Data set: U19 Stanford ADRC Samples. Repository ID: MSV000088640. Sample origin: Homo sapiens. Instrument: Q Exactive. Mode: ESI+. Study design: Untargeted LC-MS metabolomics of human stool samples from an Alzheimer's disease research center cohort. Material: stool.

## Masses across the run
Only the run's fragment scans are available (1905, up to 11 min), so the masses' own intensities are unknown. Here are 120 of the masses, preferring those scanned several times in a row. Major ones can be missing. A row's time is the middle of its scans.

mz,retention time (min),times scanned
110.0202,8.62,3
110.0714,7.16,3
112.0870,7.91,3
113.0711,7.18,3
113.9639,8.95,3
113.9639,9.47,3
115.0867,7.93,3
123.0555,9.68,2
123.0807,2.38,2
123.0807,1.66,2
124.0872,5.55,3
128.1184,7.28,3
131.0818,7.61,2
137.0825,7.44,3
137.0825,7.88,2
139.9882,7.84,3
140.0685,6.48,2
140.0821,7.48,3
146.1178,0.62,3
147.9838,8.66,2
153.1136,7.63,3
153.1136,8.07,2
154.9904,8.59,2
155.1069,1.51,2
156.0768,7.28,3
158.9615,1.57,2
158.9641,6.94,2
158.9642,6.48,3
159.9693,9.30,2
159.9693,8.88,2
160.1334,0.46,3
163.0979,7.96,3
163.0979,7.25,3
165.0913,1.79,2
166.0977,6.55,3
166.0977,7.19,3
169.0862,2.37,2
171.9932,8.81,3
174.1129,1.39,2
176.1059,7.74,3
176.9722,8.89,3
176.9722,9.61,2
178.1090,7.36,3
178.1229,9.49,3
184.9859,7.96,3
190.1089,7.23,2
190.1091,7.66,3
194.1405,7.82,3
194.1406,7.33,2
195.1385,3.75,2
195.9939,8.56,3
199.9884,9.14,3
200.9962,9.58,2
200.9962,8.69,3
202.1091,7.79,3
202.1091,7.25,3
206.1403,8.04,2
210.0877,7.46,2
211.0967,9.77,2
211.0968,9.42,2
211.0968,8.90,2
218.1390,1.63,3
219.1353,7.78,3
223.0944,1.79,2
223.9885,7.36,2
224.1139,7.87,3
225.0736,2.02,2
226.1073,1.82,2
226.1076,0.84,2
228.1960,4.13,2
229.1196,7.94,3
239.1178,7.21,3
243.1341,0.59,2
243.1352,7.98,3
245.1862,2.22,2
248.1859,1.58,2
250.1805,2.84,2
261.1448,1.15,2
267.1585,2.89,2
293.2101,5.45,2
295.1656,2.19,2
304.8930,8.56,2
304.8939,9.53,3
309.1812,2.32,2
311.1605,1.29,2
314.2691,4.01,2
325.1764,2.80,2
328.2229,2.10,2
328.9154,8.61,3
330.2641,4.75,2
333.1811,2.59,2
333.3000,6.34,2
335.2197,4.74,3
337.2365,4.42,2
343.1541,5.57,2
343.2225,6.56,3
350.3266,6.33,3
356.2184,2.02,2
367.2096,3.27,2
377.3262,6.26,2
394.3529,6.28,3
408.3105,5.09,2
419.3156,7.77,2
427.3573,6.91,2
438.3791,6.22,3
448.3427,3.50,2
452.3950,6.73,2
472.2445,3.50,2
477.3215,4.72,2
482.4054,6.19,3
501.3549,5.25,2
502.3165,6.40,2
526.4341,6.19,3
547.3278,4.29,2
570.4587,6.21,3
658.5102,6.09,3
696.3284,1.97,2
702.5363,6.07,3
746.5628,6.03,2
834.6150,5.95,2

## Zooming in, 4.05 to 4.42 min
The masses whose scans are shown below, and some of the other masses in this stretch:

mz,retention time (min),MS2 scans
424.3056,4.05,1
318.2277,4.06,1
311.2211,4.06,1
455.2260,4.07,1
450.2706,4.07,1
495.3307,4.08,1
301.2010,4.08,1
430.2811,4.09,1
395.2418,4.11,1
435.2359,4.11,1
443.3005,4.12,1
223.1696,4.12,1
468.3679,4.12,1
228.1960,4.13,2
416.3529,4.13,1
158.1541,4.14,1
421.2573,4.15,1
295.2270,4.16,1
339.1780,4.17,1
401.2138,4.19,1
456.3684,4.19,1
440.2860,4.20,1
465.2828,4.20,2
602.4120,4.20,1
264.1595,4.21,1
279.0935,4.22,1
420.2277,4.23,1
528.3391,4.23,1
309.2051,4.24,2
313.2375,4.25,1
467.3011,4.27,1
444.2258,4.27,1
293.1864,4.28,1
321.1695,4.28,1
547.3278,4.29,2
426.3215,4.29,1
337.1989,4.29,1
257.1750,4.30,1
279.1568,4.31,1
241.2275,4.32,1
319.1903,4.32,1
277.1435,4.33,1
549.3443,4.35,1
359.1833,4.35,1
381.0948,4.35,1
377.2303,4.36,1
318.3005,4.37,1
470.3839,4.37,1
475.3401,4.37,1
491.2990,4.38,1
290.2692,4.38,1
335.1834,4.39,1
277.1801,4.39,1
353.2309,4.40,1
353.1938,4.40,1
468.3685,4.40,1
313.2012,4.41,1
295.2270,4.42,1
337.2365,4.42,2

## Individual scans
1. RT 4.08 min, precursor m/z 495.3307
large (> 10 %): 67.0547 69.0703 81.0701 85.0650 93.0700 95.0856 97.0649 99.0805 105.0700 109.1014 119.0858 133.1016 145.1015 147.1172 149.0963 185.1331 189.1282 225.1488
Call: Composition C28H47O7+; not identified further. (p = 0.99).
Fragment ions: 67.0547 C5H7+; 69.0703 C5H9+; 81.0701 C6H9+; 85.0650 C5H9O+; 93.0700 C7H9+; 95.0856 C7H11+; 97.0649 C6H9O+; 99.0805 C6H11O+; 105.0700 C8H9+; 109.1014 C8H13+; 119.0858 C9H11+; 133.1016 C10H13+; 145.1015 C11H13+; 147.1172 C11H15+; 149.0963 C10H13O+; 185.1331 C14H17+; 189.1282 C13H17O+; 225.1488 C13H21O3+
Candidates for C28H46O7 [M+H]+, with the chance of each: Pladienolide A, CCC(O)C(C)C1OC1CC(C)C=CC=C(C)C1OC(=O)CC(O)CCC(C)(O)C(O)C=CC1C 10%; CCC(O)C(C)C1OC1CC(C)C=CC=CC1OC(=O)C(C)C(O)CCC(C)(O)C(O)C=CC1C 7%; CCC(O)C(C)C1OC1CC(C)(O)C=CC=C(C)C1OC(=O)CC(O)CCC(C)(O)CC=CC1C 4%; CCC(O)C(C)C1OC1CC(C)C=CC=C(C)C1OC(=O)CC(O)CCC(C)(O)CCC(=O)C1C 3%; none of these 76%

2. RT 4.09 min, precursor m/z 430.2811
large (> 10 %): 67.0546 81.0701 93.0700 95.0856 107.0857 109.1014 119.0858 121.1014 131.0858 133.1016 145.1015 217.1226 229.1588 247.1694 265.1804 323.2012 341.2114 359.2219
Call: C22H40NO7+; most likely C22H36O7 as [M+NH4]+. No structure assigned. (p = 0.92).
Fragment ions: 67.0546 C5H7+; 81.0701 C6H9+; 93.0700 C7H9+; 95.0856 C7H11+; 107.0857 C8H11+; 109.1014 C8H13+; 119.0858 C9H11+; 121.1014 C9H13+; 131.0858 C10H11+; 133.1016 C10H13+; 145.1015 C11H13+; 217.1226 C14H17O2+; 229.1588 C16H21O+; 265.1804 C16H25O3+; 341.2114 C22H29O3+; 359.2219 C22H31O4+

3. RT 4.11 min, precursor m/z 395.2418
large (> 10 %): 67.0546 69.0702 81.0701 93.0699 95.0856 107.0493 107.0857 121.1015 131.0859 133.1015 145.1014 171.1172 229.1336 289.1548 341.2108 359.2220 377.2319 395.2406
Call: Neutral losses: H2O to 377.2319, 2 H2O to 359.2220, 3 H2O to 341.2108. Low-mass fragments fit 171.1172 C13H15+, 145.1014 C11H13+, 133.1015 C10H13+, 131.0859 C10H11+, 121.1015 C9H13+, 107.0857 C8H11+, 107.0493 C7H7O+, 95.0856 C7H11+, 93.0699 C7H9+, 81.0701 C6H9+, 69.0702 C5H9+, 67.0546 C5H7+.

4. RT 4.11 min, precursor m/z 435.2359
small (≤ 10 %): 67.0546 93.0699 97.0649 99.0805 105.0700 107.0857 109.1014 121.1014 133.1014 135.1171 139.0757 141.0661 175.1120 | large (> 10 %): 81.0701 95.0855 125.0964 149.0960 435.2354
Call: Elutes with scan 2, and together they fit one molecule, C22H36O7, as [M+NH4]+ there and [M+Na]+ here. The ion is then C22H36NaO7+.
Fragment ions: 67.0546 C5H7+; 81.0701 C6H9+; 93.0699 C7H9+; 95.0855 C7H11+; 97.0649 C6H9O+; 99.0805 C6H11O+; 105.0700 C8H9+; 107.0857 C8H11+; 109.1014 C8H13+; 121.1014 C9H13+; 125.0964 C8H13O+; 133.1014 C10H13+; 135.1171 C10H15+; 139.0757 C8H11O2+; 149.0960 C10H13O+; 175.1120 C12H15O+; 435.2354 C22H36NaO7+ (precursor)

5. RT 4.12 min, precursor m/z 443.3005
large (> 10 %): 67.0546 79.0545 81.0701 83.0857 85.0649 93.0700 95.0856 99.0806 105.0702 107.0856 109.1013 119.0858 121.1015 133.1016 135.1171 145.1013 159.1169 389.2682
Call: Best ion formula, uncertain: C24H43O7+. A better scan would help confirm this. (p = 0.64).
Fragment ions: 67.0546 C5H7+; 79.0545 C6H7+; 81.0701 C6H9+; 83.0857 C6H11+; 85.0649 C5H9O+; 93.0700 C7H9+; 95.0856 C7H11+; 99.0806 C6H11O+; 105.0702 C8H9+; 107.0856 C8H11+; 109.1013 C8H13+; 119.0858 C9H11+; 121.1015 C9H13+; 133.1016 C10H13+; 135.1171 C10H15+; 145.1013 C11H13+; 159.1169 C12H15+; 389.2682 C24H37O4+

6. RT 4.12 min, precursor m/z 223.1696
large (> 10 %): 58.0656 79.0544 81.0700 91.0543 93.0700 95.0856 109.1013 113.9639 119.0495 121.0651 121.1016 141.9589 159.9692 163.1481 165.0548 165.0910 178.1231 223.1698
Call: Best ion formula, uncertain: C14H23O2+.

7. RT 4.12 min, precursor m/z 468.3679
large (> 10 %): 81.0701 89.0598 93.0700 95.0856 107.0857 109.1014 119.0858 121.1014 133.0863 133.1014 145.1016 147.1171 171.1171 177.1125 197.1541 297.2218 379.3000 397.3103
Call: Best ion formula, uncertain: C27H50NO5+. (p = 0.81).
Fragment ions: 81.0701 C6H9+; 93.0700 C7H9+; 95.0856 C7H11+; 107.0857 C8H11+; 109.1014 C8H13+; 119.0858 C9H11+; 121.1014 C9H13+; 133.1014 C10H13+; 145.1016 C11H13+; 147.1171 C11H15+; 171.1171 C13H15+; 197.1541 C12H21O2+; 379.3000 C27H39O+; 397.3103 C27H41O2+
Candidates for C27H46O5 [M+NH4]+, with the chance of each: CCC1C(O)C2C(CC(O)C3(C)C(C(C)CC(C)C(=O)O)CCC23)C2(C)CCC(O)CC12 19%; none of these 81%

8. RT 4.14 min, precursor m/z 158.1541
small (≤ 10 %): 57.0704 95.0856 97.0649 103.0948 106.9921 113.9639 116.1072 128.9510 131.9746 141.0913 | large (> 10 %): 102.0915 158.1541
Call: C9H20NO+; most likely C9H19NO as [M+H]+. No structure assigned. (p = 0.97).
Fragment ions: 57.0704 C4H9+; 102.0915 C5H12NO+; 158.1541 C9H20NO+ (precursor)

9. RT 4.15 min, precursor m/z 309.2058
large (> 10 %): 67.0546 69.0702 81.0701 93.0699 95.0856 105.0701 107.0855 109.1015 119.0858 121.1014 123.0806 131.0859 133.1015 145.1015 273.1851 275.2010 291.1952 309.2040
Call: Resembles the [M+H-H2O]+ spectrum of FA 18:2;O3 (m/z 311.2217); the precursor differs by -H2. That gives C18H29O4+. The scaffold is a hypothesis.
Fragment ions: 67.0546 C5H7+; 69.0702 C5H9+; 81.0701 C6H9+; 93.0699 C7H9+; 95.0856 C7H11+; 105.0701 C8H9+; 107.0855 C8H11+; 109.1015 C8H13+; 119.0858 C9H11+; 121.1014 C9H13+; 123.0806 C8H11O+; 131.0859 C10H11+; 133.1015 C10H13+; 145.1015 C11H13+; 273.1851 C18H25O2+; 291.1952 C18H27O3+; 309.2040 C18H29O4+ (precursor)

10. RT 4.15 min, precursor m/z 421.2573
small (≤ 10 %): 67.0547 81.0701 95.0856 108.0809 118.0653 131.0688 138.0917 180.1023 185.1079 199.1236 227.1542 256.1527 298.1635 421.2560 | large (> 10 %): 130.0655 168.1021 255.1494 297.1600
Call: Low-mass fragments fit 138.0917 C8H12NO+, 130.0655 C9H8N+, 108.0809 C7H10N+, 95.0856 C7H11+. Commonly read as 130.0655 (indole methylene), though other structures fit.

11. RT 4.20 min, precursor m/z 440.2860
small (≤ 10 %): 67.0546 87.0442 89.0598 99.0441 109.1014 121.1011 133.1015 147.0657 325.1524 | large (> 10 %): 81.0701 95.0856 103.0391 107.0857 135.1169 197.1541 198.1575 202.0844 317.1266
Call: C20H42NO9+; most likely C20H38O9 as [M+NH4]+. No structure assigned. (p = 0.77).
Fragment ions: 67.0546 C5H7+; 81.0701 C6H9+; 87.0442 C4H7O2+; 89.0598 C4H9O2+; 95.0856 C7H11+; 99.0441 C5H7O2+; 103.0391 C4H7O3+; 107.0857 C8H11+; 109.1014 C8H13+; 121.1011 C9H13+; 133.1015 C10H13+; 135.1169 C10H15+; 147.0657 C6H11O4+; 197.1541 C12H21O2+

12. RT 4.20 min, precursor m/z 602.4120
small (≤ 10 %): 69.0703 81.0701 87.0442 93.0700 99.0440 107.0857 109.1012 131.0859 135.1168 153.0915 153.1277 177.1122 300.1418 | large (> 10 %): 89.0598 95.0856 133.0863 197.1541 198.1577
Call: Candidate ion formulas, none certain: C28H60NO12+, score 0.40. Low-mass fragments fit 153.1277 C10H17O+, 153.0915 C9H13O2+, 135.1168 C10H15+, 133.0863 C6H13O3+, 131.0859 C10H11+, 109.1012 C8H13+, 107.0857 C8H11+, 99.0440 C5H7O2+, 95.0856 C7H11+, 93.0700 C7H9+, 89.0598 C4H9O2+, 87.0442 C4H7O2+, 81.0701 C6H9+, 69.0703 C5H9+. Commonly read as 133.0863 (polyethylene glycol unit), 89.0598 (polyethylene glycol unit), though other structures fit.

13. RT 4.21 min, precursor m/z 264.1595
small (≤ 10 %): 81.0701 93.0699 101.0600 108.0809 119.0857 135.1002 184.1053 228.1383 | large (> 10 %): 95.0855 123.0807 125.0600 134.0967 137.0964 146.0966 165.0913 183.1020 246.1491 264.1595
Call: Composition C15H22NO3+; not identified further. (p = 0.99).
Fragment ions: 81.0701 C6H9+; 93.0699 C7H9+; 95.0855 C7H11+; 101.0600 C5H9O2+; 108.0809 C7H10N+; 119.0857 C9H11+; 123.0807 C8H11O+; 125.0600 C7H9O2+; 134.0967 C9H12N+; 137.0964 C9H13O+; 146.0966 C10H12N+; 165.0913 C10H13O2+; 183.1020 C10H15O3+; 228.1383 C15H18NO+; 246.1491 C15H20NO2+; 264.1595 C15H22NO3+ (precursor)

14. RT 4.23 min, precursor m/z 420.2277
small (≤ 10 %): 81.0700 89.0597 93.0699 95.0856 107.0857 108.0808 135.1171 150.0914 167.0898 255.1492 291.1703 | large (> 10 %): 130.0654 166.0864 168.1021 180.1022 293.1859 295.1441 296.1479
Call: C25H30N3O3+; most likely C25H29N3O3 as [M+H]+. No structure assigned. A better scan would help confirm this. (p = 0.74).
Fragment ions: 108.0808 C7H10N+; 130.0654 C9H8N+; 166.0864 C9H12NO2+; 168.1021 C9H14NO2+; 180.1022 C10H14NO2+; 255.1492 C16H19N2O+; 291.1703 C16H23N2O3+; 293.1859 C16H25N2O3+; 295.1441 C18H19N2O2+

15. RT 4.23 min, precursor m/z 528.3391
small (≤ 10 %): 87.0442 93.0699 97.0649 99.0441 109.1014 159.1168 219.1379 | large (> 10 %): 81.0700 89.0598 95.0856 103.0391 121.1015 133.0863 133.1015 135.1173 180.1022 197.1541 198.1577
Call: C24H50NO11+; most likely C24H46O11 as [M+NH4]+. No structure assigned. (p = 0.87).
Fragment ions: 81.0700 C6H9+; 87.0442 C4H7O2+; 89.0598 C4H9O2+; 93.0699 C7H9+; 95.0856 C7H11+; 97.0649 C6H9O+; 99.0441 C5H7O2+; 103.0391 C4H7O3+; 109.1014 C8H13+; 121.1015 C9H13+; 133.0863 C6H13O3+; 133.1015 C10H13+; 135.1173 C10H15+; 159.1168 C12H15+; 180.1022 C10H14NO2+; 197.1541 C12H21O2+; 219.1379 C14H19O2+

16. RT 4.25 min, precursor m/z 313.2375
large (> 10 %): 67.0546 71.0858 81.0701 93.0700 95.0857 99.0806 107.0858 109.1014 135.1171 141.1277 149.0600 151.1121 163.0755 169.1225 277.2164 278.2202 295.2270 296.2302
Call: Level 3: related to FA 18:2;O, with +O (+15.9949 Da). Ion C18H33O4+, neutral C18H32O4. Treat the relationship as a lead only.
Fragment ions: 67.0546 C5H7+; 71.0858 C5H11+; 81.0701 C6H9+; 93.0700 C7H9+; 95.0857 C7H11+; 99.0806 C6H11O+; 107.0858 C8H11+; 109.1014 C8H13+; 135.1171 C10H15+; 151.1121 C10H15O+; 169.1225 C10H17O2+; 277.2164 C18H29O2+; 295.2270 C18H31O3+

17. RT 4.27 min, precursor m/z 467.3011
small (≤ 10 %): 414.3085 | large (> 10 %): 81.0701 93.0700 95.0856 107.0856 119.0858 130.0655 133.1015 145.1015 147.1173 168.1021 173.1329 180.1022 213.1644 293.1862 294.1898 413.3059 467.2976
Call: Low-mass fragments fit 173.1329 C13H17+, 147.1173 C11H15+, 145.1015 C11H13+, 133.1015 C10H13+, 130.0655 C9H8N+, 119.0858 C9H11+, 107.0856 C8H11+, 95.0856 C7H11+, 93.0700 C7H9+, 81.0701 C6H9+. Commonly read as 130.0655 (indole methylene), though other structures fit.

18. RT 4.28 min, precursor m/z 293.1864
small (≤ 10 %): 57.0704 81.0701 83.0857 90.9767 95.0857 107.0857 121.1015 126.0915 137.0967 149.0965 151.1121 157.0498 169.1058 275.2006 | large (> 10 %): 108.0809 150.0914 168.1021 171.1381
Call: Composition C16H25N2O3+; not identified further. A better scan would help confirm this. (p = 0.92).
Fragment ions: 57.0704 C4H9+; 81.0701 C6H9+; 83.0857 C6H11+; 95.0857 C7H11+; 107.0857 C8H11+; 108.0809 C7H10N+; 121.1015 C9H13+; 126.0915 C7H12NO+; 137.0967 C9H13O+; 149.0965 C10H13O+; 150.0914 C9H12NO+; 151.1121 C10H15O+; 168.1021 C9H14NO2+; 171.1381 C10H19O2+

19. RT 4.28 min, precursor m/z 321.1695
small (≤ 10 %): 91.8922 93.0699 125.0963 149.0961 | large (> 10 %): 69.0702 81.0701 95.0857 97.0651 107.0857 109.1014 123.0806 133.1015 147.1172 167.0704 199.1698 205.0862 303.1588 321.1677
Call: C18H25O5+; most likely C18H24O5 as [M+H]+. No structure assigned. (p = 0.85).
Fragment ions: 69.0702 C5H9+; 81.0701 C6H9+; 93.0699 C7H9+; 95.0857 C7H11+; 97.0651 C6H9O+; 107.0857 C8H11+; 109.1014 C8H13+; 123.0806 C8H11O+; 125.0963 C8H13O+; 133.1015 C10H13+; 147.1172 C11H15+; 149.0961 C10H13O+; 167.0704 C9H11O3+; 205.0862 C12H13O3+; 303.1588 C18H23O4+; 321.1677 C18H25O5+ (precursor)
Candidates for C18H24O5 [M+H]+, with the chance of each: Zearalanone, CC1CCCC(=O)CCCCCc2cc(O)cc(O)c2C(=O)O1 17%; none of these 83%

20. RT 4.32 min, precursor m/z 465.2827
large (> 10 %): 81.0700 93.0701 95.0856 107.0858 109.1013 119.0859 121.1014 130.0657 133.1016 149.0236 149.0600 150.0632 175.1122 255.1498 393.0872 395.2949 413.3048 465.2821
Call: Best ion formula, uncertain: C24H42NaO7+. This ion alone may not settle the call. (p = 0.70).
Fragment ions: 81.0700 C6H9+; 93.0701 C7H9+; 95.0856 C7H11+; 107.0858 C8H11+; 109.1013 C8H13+; 119.0859 C9H11+; 121.1014 C9H13+; 133.1016 C10H13+; 149.0236 C8H5O3+; 149.0600 C9H9O2+; 175.1122 C12H15O+; 465.2821 C24H42NaO7+ (precursor)

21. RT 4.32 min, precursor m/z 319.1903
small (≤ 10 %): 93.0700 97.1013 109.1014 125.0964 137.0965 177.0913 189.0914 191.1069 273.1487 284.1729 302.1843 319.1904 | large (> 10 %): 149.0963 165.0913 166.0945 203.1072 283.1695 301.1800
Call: Composition C19H27O4+; not identified further. (p = 1.00).
Fragment ions: 93.0700 C7H9+; 97.1013 C7H13+; 125.0964 C8H13O+; 137.0965 C9H13O+; 149.0963 C10H13O+; 165.0913 C10H13O2+; 177.0913 C11H13O2+; 189.0914 C12H13O2+; 191.1069 C12H15O2+; 203.1072 C13H15O2+; 273.1487 C17H21O3+; 283.1695 C19H23O2+; 301.1800 C19H25O3+; 319.1904 C19H27O4+ (precursor)

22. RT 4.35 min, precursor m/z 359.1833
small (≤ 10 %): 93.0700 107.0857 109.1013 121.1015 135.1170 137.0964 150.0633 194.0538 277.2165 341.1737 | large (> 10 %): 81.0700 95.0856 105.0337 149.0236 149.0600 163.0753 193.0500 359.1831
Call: Best ion formula, uncertain: C19H28NaO5+. (p = 0.58).
Fragment ions: 81.0700 C6H9+; 93.0700 C7H9+; 95.0856 C7H11+; 105.0337 C7H5O+; 107.0857 C8H11+; 109.1013 C8H13+; 121.1015 C9H13+; 135.1170 C10H15+; 137.0964 C9H13O+; 149.0236 C8H5O3+; 149.0600 C9H9O2+; 163.0753 C10H11O2+; 193.0500 C10H9O4+; 341.1737 C19H26NaO4+; 359.1831 C19H28NaO5+ (precursor)

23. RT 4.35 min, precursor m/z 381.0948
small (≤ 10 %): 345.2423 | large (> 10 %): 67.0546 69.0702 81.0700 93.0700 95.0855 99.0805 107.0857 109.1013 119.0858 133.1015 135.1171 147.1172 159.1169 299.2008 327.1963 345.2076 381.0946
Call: C19H18NaO7+; most likely C19H18O7 as [M+Na]+. No structure assigned. (p = 0.92). Class: Benzene and substituted derivatives. This ion alone may not settle the call.
Fragment ions: 67.0546 C5H7+; 69.0702 C5H9+; 81.0700 C6H9+; 93.0700 C7H9+; 95.0855 C7H11+; 99.0805 C6H11O+; 107.0857 C8H11+; 109.1013 C8H13+; 119.0858 C9H11+; 133.1015 C10H13+; 147.1172 C11H15+; 159.1169 C12H15+; 381.0946 C19H18NaO7+ (precursor)

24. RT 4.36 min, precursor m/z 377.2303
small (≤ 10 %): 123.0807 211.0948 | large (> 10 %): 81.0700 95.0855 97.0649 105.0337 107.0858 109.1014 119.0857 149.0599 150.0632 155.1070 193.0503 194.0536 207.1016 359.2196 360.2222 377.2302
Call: C20H34NaO5+; most likely C20H34O5 as [M+Na]+. No structure assigned. (p = 0.73).
Fragment ions: 81.0700 C6H9+; 95.0855 C7H11+; 97.0649 C6H9O+; 105.0337 C7H5O+; 107.0858 C8H11+; 109.1014 C8H13+; 119.0857 C9H11+; 123.0807 C8H11O+; 149.0599 C9H9O2+; 155.1070 C9H15O2+; 207.1016 C12H15O3+; 211.0948 C9H16NaO4+; 359.2196 C20H32NaO4+; 377.2302 C20H34NaO5+ (precursor)
Candidates for C20H34O5 [M+Na]+, with the chance of each: dinoprost, CCCCCC(O)C=CC1C(O)CC(O)C1CC=CCCCC(=O)O 10%; PGD1, CCCCCC(O)C=CC1C(=O)CC(O)C1CCCCCCC(=O)O 5%; none of these 85%

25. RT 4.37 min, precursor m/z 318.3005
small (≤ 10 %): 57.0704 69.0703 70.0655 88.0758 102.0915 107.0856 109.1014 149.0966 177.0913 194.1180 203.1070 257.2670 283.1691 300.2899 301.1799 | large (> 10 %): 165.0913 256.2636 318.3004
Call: Composition C18H40NO3+; not identified further. (p = 0.96).
Fragment ions: 57.0704 C4H9+; 69.0703 C5H9+; 70.0655 C4H8N+; 88.0758 C4H10NO+; 102.0915 C5H12NO+; 107.0856 C8H11+; 109.1014 C8H13+; 256.2636 C16H34NO+; 300.2899 C18H38NO2+; 318.3004 C18H40NO3+ (precursor)

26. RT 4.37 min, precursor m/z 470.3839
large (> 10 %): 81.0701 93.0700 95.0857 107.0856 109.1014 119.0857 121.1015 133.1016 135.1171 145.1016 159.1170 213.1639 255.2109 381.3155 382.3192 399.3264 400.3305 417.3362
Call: C27H52NO5+; most likely C27H48O5 as [M+NH4]+. No structure assigned. (p = 0.99). Class: Steroids and steroid derivatives.
Fragment ions: 81.0701 C6H9+; 93.0700 C7H9+; 95.0857 C7H11+; 107.0856 C8H11+; 109.1014 C8H13+; 119.0857 C9H11+; 121.1015 C9H13+; 133.1016 C10H13+; 135.1171 C10H15+; 145.1016 C11H13+; 159.1170 C12H15+; 213.1639 C16H21+; 255.2109 C19H27+; 381.3155 C27H41O+; 399.3264 C27H43O2+; 417.3362 C27H45O3+
Candidates for C27H48O5 [M+NH4]+, with the chance of each: 5beta-Bufol, CC(CCCC(C)(O)CO)C1CCC2C3C(O)CC4CC(O)CCC4(C)C3CC(O)C12C 16%; 5alpha-cholestan-3beta,6alpha,8beta,15alpha,24S-triol, CC(C)C(O)CCC(C)C1CC(O)C2C1(C)CCC1C3(C)CCC(O)CC3C(O)CC12O 10%; 5b-Cholestane-3a,7a,12a,24,25-pentol, CC(CCC(O)C(C)(C)O)C1CCC2C3C(O)CC4CC(O)CCC4(C)C3CC(O)C12C 8%; CC(CO)CCCC(C)C1CCC2C3CC(O)C4(O)CC(O)CCC4(C)C3C(O)CC12C 3%; 5beta-cholestane-3alpha,7alpha,12alpha,24,26-pentol, CC(CO)C(O)CCC(C)C1CCC2C3C(O)CC4CC(O)CCC4(C)C3CC(O)C12C 3%; none of these 60%

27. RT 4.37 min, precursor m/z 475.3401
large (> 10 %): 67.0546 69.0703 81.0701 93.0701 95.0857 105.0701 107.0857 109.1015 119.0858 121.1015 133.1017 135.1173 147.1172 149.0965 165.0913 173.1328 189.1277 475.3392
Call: Elutes with scan 26, and together they fit one molecule, C27H48O5, as [M+NH4]+ there and [M+Na]+ here. [M+Na]+ of C27H48O5; probably 5beta-cholestane-3alpha,7alpha,12alpha,24,26-pentol, CC(CO)C(O)CCC(C)C1CCC2C3C(O)CC4CC(O)CCC4(C)C3CC(O)C12C or a near isomer. (p = 0.76). Class: Steroids and steroid derivatives. This ion alone may not settle the call.
Fragment ions: 67.0546 C5H7+; 69.0703 C5H9+; 81.0701 C6H9+; 93.0701 C7H9+; 95.0857 C7H11+; 105.0701 C8H9+; 107.0857 C8H11+; 109.1015 C8H13+; 119.0858 C9H11+; 121.1015 C9H13+; 133.1017 C10H13+; 135.1173 C10H15+; 147.1172 C11H15+; 149.0965 C10H13O+; 165.0913 C10H13O2+; 173.1328 C13H17+; 189.1277 C13H17O+; 475.3392 C27H48NaO5+ (precursor)

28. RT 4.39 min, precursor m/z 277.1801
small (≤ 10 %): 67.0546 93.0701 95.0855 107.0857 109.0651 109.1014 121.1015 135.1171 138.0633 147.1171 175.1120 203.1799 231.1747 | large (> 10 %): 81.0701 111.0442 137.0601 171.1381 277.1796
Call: Composition C17H25O3+; not identified further. (p = 1.00).
Fragment ions: 67.0546 C5H7+; 81.0701 C6H9+; 93.0701 C7H9+; 95.0855 C7H11+; 107.0857 C8H11+; 109.0651 C7H9O+; 109.1014 C8H13+; 111.0442 C6H7O2+; 121.1015 C9H13+; 135.1171 C10H15+; 137.0601 C8H9O2+; 147.1171 C11H15+; 171.1381 C10H19O2+; 175.1120 C12H15O+; 203.1799 C15H23+; 231.1747 C16H23O+; 277.1796 C17H25O3+ (precursor)

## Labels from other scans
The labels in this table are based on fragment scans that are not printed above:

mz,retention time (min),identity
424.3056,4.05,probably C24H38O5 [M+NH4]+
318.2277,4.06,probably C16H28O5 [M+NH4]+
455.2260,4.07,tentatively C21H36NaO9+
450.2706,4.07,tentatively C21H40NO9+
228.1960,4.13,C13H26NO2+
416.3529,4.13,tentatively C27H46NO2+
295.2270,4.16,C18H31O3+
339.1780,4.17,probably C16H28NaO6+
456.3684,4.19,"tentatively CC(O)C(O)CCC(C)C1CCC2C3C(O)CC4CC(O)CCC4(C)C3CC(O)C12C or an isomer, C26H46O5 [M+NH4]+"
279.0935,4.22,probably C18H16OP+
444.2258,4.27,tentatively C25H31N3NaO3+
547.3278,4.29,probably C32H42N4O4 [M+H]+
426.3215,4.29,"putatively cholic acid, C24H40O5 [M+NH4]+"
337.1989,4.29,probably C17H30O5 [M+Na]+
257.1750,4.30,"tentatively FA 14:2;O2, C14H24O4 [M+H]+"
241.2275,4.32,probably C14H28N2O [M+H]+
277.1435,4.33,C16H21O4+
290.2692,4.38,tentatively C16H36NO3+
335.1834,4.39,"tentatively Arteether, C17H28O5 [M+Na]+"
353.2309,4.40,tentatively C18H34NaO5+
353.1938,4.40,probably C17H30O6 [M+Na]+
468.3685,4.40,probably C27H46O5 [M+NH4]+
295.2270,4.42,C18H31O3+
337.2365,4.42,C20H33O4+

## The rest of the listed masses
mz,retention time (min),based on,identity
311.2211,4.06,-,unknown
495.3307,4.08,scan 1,C28H47O7+
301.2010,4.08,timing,probably [M+H]+ of the molecule that gives 318.2277 (C16H28O5)
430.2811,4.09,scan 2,probably C22H36O7 [M+NH4]+
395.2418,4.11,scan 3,unknown
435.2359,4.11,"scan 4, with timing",probably [M+Na]+ of the molecule that gives 430.2811 (C22H36O7)
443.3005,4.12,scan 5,tentatively C24H43O7+
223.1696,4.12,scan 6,tentatively C14H23O2+
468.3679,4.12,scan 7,tentatively C27H50NO5+
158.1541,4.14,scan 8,probably C9H19NO [M+H]+
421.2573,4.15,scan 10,unknown
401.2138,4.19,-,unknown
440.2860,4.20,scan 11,probably C20H38O9 [M+NH4]+
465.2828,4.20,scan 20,tentatively C24H42NaO7+
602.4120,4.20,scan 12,unknown
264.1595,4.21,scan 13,C15H22NO3+
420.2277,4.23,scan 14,probably C25H29N3O3 [M+H]+
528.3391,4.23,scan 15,probably C24H46O11 [M+NH4]+
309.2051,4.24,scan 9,C18H29O4+
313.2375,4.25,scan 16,C18H33O4+
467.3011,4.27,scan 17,unknown
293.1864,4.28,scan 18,probably C16H25N2O3+
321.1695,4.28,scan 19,probably C18H24O5 [M+H]+
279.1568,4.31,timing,probably [M+Na]+ of the molecule that gives 257.1750 (tentatively FA 14:2;O2)
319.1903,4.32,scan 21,C19H27O4+
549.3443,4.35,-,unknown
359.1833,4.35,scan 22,tentatively C19H28NaO5+
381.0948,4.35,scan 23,probably C19H18O7 [M+Na]+
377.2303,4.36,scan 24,probably C20H34O5 [M+Na]+
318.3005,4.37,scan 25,C18H40NO3+
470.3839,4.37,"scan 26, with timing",probably [M+NH4]+ of the molecule that gives 475.3401 (C27H48O5)
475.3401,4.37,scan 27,"likely 5beta-cholestane-3alpha,7alpha,12alpha,24,26-pentol or an isomer, C27H48O5 [M+Na]+"
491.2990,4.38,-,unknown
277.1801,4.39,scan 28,C17H25O3+
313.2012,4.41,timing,probably [M+H]+ of the molecule that gives 335.1834 (tentatively Arteether)

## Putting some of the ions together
- At 4.06 min, 2 masses probably come from one molecule, C16H28O5: 318.2277 [M+NH4]+ and 301.2010 [M+H]+.
- At 4.09 min, 2 masses probably come from one molecule, C22H36O7: 430.2811 [M+NH4]+ and 435.2359 [M+Na]+.
- At 4.30 min, 2 masses probably come from one molecule, tentatively FA 14:2;O2 (C14H24O4): 257.1750 [M+H]+ and 279.1568 [M+Na]+.
- At 4.37 min, 2 masses probably come from one molecule, likely 5beta-cholestane-3alpha,7alpha,12alpha,24,26-pentol or an isomer (C27H48O5): 475.3401 [M+Na]+ and 470.3839 [M+NH4]+.
- At 4.39 min, 2 masses probably come from one molecule, tentatively Arteether (C17H28O5): 335.1834 [M+Na]+ and 313.2012 [M+H]+.